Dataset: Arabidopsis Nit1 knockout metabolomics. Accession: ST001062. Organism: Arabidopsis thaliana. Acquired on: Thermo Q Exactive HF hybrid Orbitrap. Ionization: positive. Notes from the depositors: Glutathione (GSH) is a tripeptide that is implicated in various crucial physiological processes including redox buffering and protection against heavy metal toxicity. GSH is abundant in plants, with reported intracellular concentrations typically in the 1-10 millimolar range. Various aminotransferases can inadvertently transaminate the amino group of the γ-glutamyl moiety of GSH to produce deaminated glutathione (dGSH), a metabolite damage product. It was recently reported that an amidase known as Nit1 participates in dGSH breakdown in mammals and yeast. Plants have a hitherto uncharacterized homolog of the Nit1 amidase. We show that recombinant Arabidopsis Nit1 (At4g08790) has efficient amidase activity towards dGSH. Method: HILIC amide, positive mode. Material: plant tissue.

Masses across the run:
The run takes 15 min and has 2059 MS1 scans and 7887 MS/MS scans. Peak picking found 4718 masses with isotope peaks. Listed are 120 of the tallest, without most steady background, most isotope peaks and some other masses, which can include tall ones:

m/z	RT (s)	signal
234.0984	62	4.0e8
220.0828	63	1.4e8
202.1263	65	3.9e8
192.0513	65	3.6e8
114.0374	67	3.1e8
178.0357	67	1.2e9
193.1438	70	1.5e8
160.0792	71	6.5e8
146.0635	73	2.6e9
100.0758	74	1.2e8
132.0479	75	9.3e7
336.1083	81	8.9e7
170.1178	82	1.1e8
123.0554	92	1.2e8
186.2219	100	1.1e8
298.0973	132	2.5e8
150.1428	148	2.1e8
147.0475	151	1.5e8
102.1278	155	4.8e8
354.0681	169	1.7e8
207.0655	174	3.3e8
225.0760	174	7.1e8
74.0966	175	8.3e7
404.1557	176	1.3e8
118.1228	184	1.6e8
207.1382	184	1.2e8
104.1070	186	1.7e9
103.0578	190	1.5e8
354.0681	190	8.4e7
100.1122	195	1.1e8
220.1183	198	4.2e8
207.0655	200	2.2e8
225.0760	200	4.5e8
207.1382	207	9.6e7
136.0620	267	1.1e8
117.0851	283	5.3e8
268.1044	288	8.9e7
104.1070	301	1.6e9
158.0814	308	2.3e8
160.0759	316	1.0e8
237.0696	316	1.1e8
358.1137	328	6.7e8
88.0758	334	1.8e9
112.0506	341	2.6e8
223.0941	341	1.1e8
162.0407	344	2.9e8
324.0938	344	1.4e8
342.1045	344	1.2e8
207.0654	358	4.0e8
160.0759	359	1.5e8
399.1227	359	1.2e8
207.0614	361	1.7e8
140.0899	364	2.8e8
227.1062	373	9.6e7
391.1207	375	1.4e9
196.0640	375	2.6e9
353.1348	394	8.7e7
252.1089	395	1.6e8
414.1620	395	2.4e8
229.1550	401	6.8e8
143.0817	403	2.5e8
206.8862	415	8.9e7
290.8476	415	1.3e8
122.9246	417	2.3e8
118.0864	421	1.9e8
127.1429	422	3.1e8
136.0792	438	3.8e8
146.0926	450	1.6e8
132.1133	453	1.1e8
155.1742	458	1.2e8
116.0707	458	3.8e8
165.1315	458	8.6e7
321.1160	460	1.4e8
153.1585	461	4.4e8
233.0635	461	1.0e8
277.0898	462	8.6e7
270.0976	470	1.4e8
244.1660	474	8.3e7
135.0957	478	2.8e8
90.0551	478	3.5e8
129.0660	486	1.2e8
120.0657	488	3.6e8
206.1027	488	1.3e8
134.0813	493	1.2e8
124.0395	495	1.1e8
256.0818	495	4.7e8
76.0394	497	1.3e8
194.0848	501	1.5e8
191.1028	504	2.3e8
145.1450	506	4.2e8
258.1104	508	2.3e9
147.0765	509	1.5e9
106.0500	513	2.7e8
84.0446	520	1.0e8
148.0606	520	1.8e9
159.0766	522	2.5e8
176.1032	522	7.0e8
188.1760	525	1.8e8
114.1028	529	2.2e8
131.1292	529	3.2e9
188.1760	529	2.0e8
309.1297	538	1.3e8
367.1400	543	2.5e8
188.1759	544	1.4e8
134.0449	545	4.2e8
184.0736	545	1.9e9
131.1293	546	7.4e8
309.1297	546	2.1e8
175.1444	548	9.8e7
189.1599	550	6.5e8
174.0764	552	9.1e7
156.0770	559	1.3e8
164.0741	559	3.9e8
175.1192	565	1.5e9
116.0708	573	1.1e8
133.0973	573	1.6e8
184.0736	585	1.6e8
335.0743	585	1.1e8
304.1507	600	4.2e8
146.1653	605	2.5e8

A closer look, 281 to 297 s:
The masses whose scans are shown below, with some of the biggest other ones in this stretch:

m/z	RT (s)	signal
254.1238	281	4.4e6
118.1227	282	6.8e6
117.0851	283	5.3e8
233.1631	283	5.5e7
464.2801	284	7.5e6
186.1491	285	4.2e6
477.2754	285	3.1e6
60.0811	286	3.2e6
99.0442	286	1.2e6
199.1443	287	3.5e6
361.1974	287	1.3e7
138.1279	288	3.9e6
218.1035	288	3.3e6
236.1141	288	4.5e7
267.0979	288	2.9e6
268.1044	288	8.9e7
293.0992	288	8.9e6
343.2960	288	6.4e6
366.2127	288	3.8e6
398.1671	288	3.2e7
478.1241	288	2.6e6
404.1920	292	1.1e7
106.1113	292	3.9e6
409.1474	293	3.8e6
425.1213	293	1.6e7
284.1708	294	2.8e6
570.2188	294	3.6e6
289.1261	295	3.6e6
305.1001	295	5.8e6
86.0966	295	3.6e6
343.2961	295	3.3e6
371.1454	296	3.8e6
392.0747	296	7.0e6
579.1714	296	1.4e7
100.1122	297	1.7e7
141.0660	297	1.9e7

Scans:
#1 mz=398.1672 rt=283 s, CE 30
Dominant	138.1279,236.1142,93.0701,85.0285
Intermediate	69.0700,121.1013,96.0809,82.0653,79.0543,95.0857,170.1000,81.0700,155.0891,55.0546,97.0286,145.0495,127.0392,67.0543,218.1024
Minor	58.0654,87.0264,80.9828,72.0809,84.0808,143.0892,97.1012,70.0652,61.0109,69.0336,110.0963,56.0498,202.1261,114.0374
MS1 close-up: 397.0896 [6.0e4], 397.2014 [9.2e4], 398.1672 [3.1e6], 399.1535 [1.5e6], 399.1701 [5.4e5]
[M+H]+ of C16H31NO6S2; a weak lead is 8-methylthiooctylglucosinolate, CSCCCCCCCCC(=NO)SC1OC(CO)C(O)C(O)C1O or something close to it. Likely class: Organooxygen compounds.
Ranked candidates for C16H31NO6S2 [M+H]+:
- 8-methylthiooctylglucosinolate, CSCCCCCCCCC(=NO)SC1OC(CO)C(O)C(O)C1O: 32%
- none of these: 68%
Assigned peaks:
- 55.0546 = C4H7+
- 56.0498 = C3H6N+
- 58.0654 = C3H8N+
- 61.0109 = C2H5S+
- 67.0543 = C5H7+
- 69.0336 = C4H5O+
- 69.0700 = C5H9+
- 70.0652 = C4H8N+
- 72.0809 = C4H10N+
- 79.0543 = C6H7+
- 81.0700 = C6H9+
- 82.0653 = C5H8N+
- 84.0808 = C5H10N+
- 85.0285 = C4H5O2+
- 87.0264 = C4H7S+
- 93.0701 = C7H9+
- 95.0857 = C7H11+
- 96.0809 = C6H10N+
- 97.0286 = C5H5O2+
- 97.1012 = C7H13+
- 110.0963 = C7H12N+
- 121.1013 = C9H13+
- 127.0392 = C6H7O3+
- 138.1279 = C9H16N+
- 143.0892 = C8H15S+
- 145.0495 = C6H9O4+
- 155.0891 = C9H15S+
- 170.1000 = C9H16NS+
- 218.1024 = C9H16NO5+
- 236.1142 = C10H22NOS2+

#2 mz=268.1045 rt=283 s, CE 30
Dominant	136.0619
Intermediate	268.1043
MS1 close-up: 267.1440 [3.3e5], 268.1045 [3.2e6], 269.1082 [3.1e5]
Likely Adenosine, Nc1ncnc2c1ncn2C1OC(CO)C(O)C1O (C10H13N5O4, [M+H]+). This scan alone may not settle the call.
Ranked candidates for C10H13N5O4 [M+H]+:
- Adenosine, Nc1ncnc2c1ncn2C1OC(CO)C(O)C1O: 73%
- none of these: 27%
Assigned peaks:
- 136.0619 = C5H6N5+ protonated adenine
- 268.1043 = C10H14N5O4+ (precursor)

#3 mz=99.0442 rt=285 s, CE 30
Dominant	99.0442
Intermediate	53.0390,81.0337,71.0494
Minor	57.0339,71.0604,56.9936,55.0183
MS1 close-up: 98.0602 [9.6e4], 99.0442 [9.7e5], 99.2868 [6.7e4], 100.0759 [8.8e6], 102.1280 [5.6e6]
Composition C5H7O2+; not identified further.
Assigned peaks:
- 53.0390 = C4H5+
- 57.0339 = C3H5O+
- 71.0494 = C4H7O+
- 81.0337 = C5H5O+
- 99.0442 = C5H7O2+ (precursor)

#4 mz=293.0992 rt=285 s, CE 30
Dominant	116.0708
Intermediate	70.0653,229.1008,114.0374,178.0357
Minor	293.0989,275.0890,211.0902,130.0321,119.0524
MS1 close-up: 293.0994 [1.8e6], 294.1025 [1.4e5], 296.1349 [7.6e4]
C11H21N2O3S2+; most likely C11H20N2O3S2 as [M+H]+. No structure assigned. Likely class: Carboxylic acids and derivatives.
Assigned peaks:
- 70.0653 = C4H8N+
- 114.0374 = C5H8NS+
- 116.0708 = C5H10NO2+
- 178.0357 = C6H12NOS2+
- 229.1008 = C10H17N2O2S+
- 293.0989 = C11H21N2O3S2+ (precursor)

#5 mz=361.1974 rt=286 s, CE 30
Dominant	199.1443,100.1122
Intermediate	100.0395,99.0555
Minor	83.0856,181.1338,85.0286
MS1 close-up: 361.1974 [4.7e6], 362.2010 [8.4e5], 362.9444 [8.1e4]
C16H29N2O7+; most likely C16H28N2O7 as [M+H]+. No structure assigned.
Assigned peaks:
- 83.0856 = C6H11+
- 99.0555 = C4H7N2O+
- 100.0395 = C4H6NO2+
- 100.1122 = C6H14N+
- 199.1443 = C10H19N2O2+

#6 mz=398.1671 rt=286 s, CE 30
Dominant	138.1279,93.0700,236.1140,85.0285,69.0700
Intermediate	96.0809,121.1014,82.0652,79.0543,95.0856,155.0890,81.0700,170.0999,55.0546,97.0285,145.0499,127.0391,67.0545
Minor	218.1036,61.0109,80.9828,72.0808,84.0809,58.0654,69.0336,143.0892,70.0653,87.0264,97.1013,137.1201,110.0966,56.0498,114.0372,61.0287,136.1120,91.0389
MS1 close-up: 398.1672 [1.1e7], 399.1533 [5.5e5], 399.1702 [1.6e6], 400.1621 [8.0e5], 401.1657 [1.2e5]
[M+H]+ of C16H31NO6S2; a weak lead is 8-methylthiooctylglucosinolate, CSCCCCCCCCC(=NO)SC1OC(CO)C(O)C(O)C1O or something close to it.
Ranked candidates for C16H31NO6S2 [M+H]+:
- 8-methylthiooctylglucosinolate, CSCCCCCCCCC(=NO)SC1OC(CO)C(O)C(O)C1O: 32%
- none of these: 68%
Assigned peaks:
- 55.0546 = C4H7+
- 56.0498 = C3H6N+
- 58.0654 = C3H8N+
- 61.0109 = C2H5S+
- 61.0287 = C2H5O2+
- 67.0545 = C5H7+
- 69.0336 = C4H5O+
- 69.0700 = C5H9+
- 70.0653 = C4H8N+
- 72.0808 = C4H10N+
- 79.0543 = C6H7+
- 81.0700 = C6H9+
- 82.0652 = C5H8N+
- 84.0809 = C5H10N+
- 85.0285 = C4H5O2+
- 87.0264 = C4H7S+
- 93.0700 = C7H9+
- 95.0856 = C7H11+
- 96.0809 = C6H10N+
- 97.0285 = C5H5O2+
- 97.1013 = C7H13+
- 110.0966 = C7H12N+
- 114.0372 = C5H8NS+
- 121.1014 = C9H13+
- 127.0391 = C6H7O3+
- 138.1279 = C9H16N+
- 143.0892 = C8H15S+
- 145.0499 = C6H9O4+
- 155.0890 = C9H15S+
- 170.0999 = C9H16NS+
- 218.1036 = C10H20NS2+
- 236.1140 = C10H22NOS2+

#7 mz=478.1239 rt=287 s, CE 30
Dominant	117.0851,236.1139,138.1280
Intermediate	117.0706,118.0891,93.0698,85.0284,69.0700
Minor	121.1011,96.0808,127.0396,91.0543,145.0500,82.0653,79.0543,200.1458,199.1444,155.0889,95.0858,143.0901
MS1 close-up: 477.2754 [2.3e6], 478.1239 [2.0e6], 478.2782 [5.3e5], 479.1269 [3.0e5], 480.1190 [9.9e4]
Composition C16H32NO9S3+; not identified further.
Assigned peaks:
- 69.0700 = C5H9+
- 85.0284 = C4H5O2+
- 93.0698 = C7H9+
- 96.0808 = C6H10N+
- 117.0706 = C9H9+
- 121.1011 = C9H13+
- 127.0396 = C6H7O3+
- 138.1280 = C9H16N+

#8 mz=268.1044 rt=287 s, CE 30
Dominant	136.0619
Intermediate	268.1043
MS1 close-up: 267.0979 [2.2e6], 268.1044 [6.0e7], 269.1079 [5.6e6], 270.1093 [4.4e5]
[M+H]+ of C10H13N5O4: Adenosine, Nc1ncnc2c1ncn2C1OC(CO)C(O)C1O. Likely class: Purine nucleosides.
Ranked candidates for C10H13N5O4 [M+H]+:
- Adenosine, Nc1ncnc2c1ncn2C1OC(CO)C(O)C1O: 90%
- none of these: 10%
Assigned peaks:
- 136.0619 = C5H6N5+ protonated adenine
- 268.1043 = C10H14N5O4+ (precursor)

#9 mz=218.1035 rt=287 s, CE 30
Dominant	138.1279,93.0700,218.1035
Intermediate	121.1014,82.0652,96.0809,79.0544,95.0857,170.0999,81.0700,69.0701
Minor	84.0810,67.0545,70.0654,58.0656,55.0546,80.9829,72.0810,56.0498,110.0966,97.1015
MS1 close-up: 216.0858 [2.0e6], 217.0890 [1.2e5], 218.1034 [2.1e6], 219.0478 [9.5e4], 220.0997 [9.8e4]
C10H20NS2+; most likely C10H19NS2 as [M+H]+. No structure assigned.
Assigned peaks:
- 55.0546 = C4H7+
- 58.0656 = C3H8N+
- 67.0545 = C5H7+
- 69.0701 = C5H9+
- 70.0654 = C4H8N+
- 79.0544 = C6H7+
- 81.0700 = C6H9+
- 82.0652 = C5H8N+
- 84.0810 = C5H10N+
- 93.0700 = C7H9+
- 95.0857 = C7H11+
- 96.0809 = C6H10N+
- 121.1014 = C9H13+
- 138.1279 = C9H16N+
- 170.0999 = C9H16NS+
- 218.1035 = C10H20NS2+ (precursor)

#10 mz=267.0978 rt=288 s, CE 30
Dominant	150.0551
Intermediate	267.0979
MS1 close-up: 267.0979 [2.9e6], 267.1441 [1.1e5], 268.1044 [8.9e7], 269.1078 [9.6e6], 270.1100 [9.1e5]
C12H15N2O5+; most likely C12H14N2O5 as [M+H]+. No structure assigned.
Ranked candidates for C12H14N2O5 [M+H]+:
- O=C(O)CCC(=O)NC(Cc1ccncc1)C(=O)O (in silico): 16%
- none of these: 84%
Assigned peaks:
- 150.0551 = C8H8NO2+
- 267.0979 = C12H15N2O5+ (precursor)

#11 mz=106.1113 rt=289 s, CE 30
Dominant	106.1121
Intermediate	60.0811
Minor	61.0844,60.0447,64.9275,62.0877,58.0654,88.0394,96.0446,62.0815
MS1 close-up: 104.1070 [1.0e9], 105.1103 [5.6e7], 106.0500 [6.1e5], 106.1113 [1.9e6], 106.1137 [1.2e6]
Small ions: 60.0811 C3H10N+. The spectrum may be mixed.

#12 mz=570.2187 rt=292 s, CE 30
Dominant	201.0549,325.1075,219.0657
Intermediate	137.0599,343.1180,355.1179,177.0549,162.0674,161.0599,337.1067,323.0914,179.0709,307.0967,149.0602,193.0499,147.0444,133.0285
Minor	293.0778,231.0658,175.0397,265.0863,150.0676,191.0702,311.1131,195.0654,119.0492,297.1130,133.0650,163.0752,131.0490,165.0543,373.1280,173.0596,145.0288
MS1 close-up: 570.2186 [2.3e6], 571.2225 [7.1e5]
C26H36NO13+; most likely C26H32O13 as [M+NH4]+. No structure assigned.
Ranked candidates for C26H32O13 [M+NH4]+:
- COc1cc(C=CC(=O)O)ccc1OC(CO)C(O)c1ccc(OC2OC(CO)C(O)C(O)C2O)c(OC)c1: 8%
- COc1cc(C(OC2OC(CO)C(O)C(O)C2O)C(CO)Oc2ccc(C=CC(=O)O)cc2OC)ccc1O (in silico): 5%
- none of these: 87%
Assigned peaks:
- 119.0492 = C8H7O+
- 133.0285 = C8H5O2+
- 133.0650 = C9H9O+
- 137.0599 = C8H9O2+
- 147.0444 = C9H7O2+
- 149.0602 = C9H9O2+
- 161.0599 = C10H9O2+
- 162.0674 = C10H10O2+•
- 163.0752 = C10H11O2+
- 175.0397 = C10H7O3+
- 177.0549 = C10H9O3+
- 179.0709 = C10H11O3+
- 191.0702 = C11H11O3+
- 193.0499 = C10H9O4+
- 195.0654 = C10H11O4+
- 201.0549 = C12H9O3+
- 219.0657 = C12H11O4+
- 231.0658 = C13H11O4+
- 265.0863 = C17H13O3+
- 297.1130 = C18H17O4+
- 307.0967 = C19H15O4+
- 311.1131 = C15H19O7+
- 343.1180 = C19H19O6+

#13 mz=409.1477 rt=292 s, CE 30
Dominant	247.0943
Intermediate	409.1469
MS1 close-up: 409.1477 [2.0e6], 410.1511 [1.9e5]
C18H26NaO9+; most likely C18H26O9 as [M+Na]+. No structure assigned.
Assigned peaks:
- 247.0943 = C12H16NaO4+
- 409.1469 = C18H26NaO9+ (precursor)

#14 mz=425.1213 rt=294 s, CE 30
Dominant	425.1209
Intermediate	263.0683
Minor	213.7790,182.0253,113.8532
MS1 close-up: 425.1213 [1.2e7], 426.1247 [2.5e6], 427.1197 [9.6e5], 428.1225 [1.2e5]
Comes out with scan 13, and together they fit one molecule, C18H26O9, as [M+Na]+ there and [M+K]+ here. The ion is then C18H26KO9+.
Assigned peaks:
- 263.0683 = C12H16KO4+
- 425.1209 = C18H26KO9+ (precursor)

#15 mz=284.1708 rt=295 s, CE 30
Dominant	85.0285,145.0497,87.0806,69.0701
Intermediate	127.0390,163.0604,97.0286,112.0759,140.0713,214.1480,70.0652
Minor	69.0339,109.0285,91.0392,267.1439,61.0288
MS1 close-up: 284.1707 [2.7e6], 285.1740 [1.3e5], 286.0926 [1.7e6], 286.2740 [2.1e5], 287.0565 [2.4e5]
C11H26NO7+; most likely C11H22O7 as [M+NH4]+. No structure assigned.
Assigned peaks:
- 61.0288 = C2H5O2+
- 69.0339 = C4H5O+
- 69.0701 = C5H9+
- 85.0285 = C4H5O2+
- 87.0806 = C5H11O+
- 91.0392 = C3H7O3+
- 97.0286 = C5H5O2+
- 109.0285 = C6H5O2+
- 127.0390 = C6H7O3+
- 145.0497 = C6H9O4+
- 267.1439 = C11H23O7+

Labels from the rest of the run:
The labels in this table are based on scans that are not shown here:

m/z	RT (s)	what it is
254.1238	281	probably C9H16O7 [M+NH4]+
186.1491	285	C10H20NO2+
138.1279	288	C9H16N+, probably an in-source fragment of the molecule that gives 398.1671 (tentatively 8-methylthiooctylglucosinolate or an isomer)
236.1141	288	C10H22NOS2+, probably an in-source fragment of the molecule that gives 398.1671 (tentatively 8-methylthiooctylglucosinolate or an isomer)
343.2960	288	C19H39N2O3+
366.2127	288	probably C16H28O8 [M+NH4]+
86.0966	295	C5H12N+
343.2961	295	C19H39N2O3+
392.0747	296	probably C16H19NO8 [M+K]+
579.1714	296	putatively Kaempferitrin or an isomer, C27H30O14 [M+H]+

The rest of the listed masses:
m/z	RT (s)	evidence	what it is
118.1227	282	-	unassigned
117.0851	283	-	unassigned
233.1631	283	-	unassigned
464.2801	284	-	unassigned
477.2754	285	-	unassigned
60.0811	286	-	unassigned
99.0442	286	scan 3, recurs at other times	C5H7O2+ (perhaps background, or a peak's tail)
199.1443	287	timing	probably an in-source fragment of the molecule that gives 361.1974 (C16H28N2O7)
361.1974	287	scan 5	probably C16H28N2O7 [M+H]+
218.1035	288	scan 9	probably C10H19NS2 [M+H]+
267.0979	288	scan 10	probably C12H14N2O5 [M+H]+
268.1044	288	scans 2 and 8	likely Adenosine, C10H13N5O4 [M+H]+
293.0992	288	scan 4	probably C11H20N2O3S2 [M+H]+
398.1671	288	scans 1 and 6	tentatively 8-methylthiooctylglucosinolate or an isomer, C16H31NO6S2 [M+H]+
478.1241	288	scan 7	C16H32NO9S3+
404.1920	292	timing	probably [M+NH4]+ of the molecule that gives 425.1213 (C18H26O9)
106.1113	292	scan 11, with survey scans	probably an isotope peak of 104.1069
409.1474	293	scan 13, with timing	probably [M+Na]+ of the molecule that gives 425.1213 (C18H26O9)
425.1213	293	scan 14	probably C18H26O9 [M+K]+
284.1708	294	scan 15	probably C11H22O7 [M+NH4]+
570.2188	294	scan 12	probably C26H32O13 [M+NH4]+
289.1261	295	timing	probably [M+Na]+ of the molecule that gives 284.1708 (C11H22O7)
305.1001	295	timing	probably [M+K]+ of the molecule that gives 284.1708 (C11H22O7)
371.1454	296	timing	probably [M+NH4]+ of the molecule that gives 392.0747 (C16H19NO8)
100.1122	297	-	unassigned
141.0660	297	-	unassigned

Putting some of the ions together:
- At 287 s, 2 masses probably come from one molecule, C16H28N2O7: 361.1974 [M+H]+ and 199.1443 fragment.
- At 288 s, 3 masses probably come from one molecule, tentatively 8-methylthiooctylglucosinolate or an isomer (C16H31NO6S2): 398.1671 [M+H]+, 138.1279 fragment and 236.1141 fragment.
- At 293 s, 3 masses probably come from one molecule, C18H26O9: 425.1213 [M+K]+, 409.1474 [M+Na]+ and 404.1920 [M+NH4]+.
- At 294 s, 3 masses probably come from one molecule, C11H22O7: 284.1708 [M+NH4]+, 289.1261 [M+Na]+ and 305.1001 [M+K]+.
- At 296 s, 2 masses probably come from one molecule, C16H19NO8: 392.0747 [M+K]+ and 371.1454 [M+NH4]+.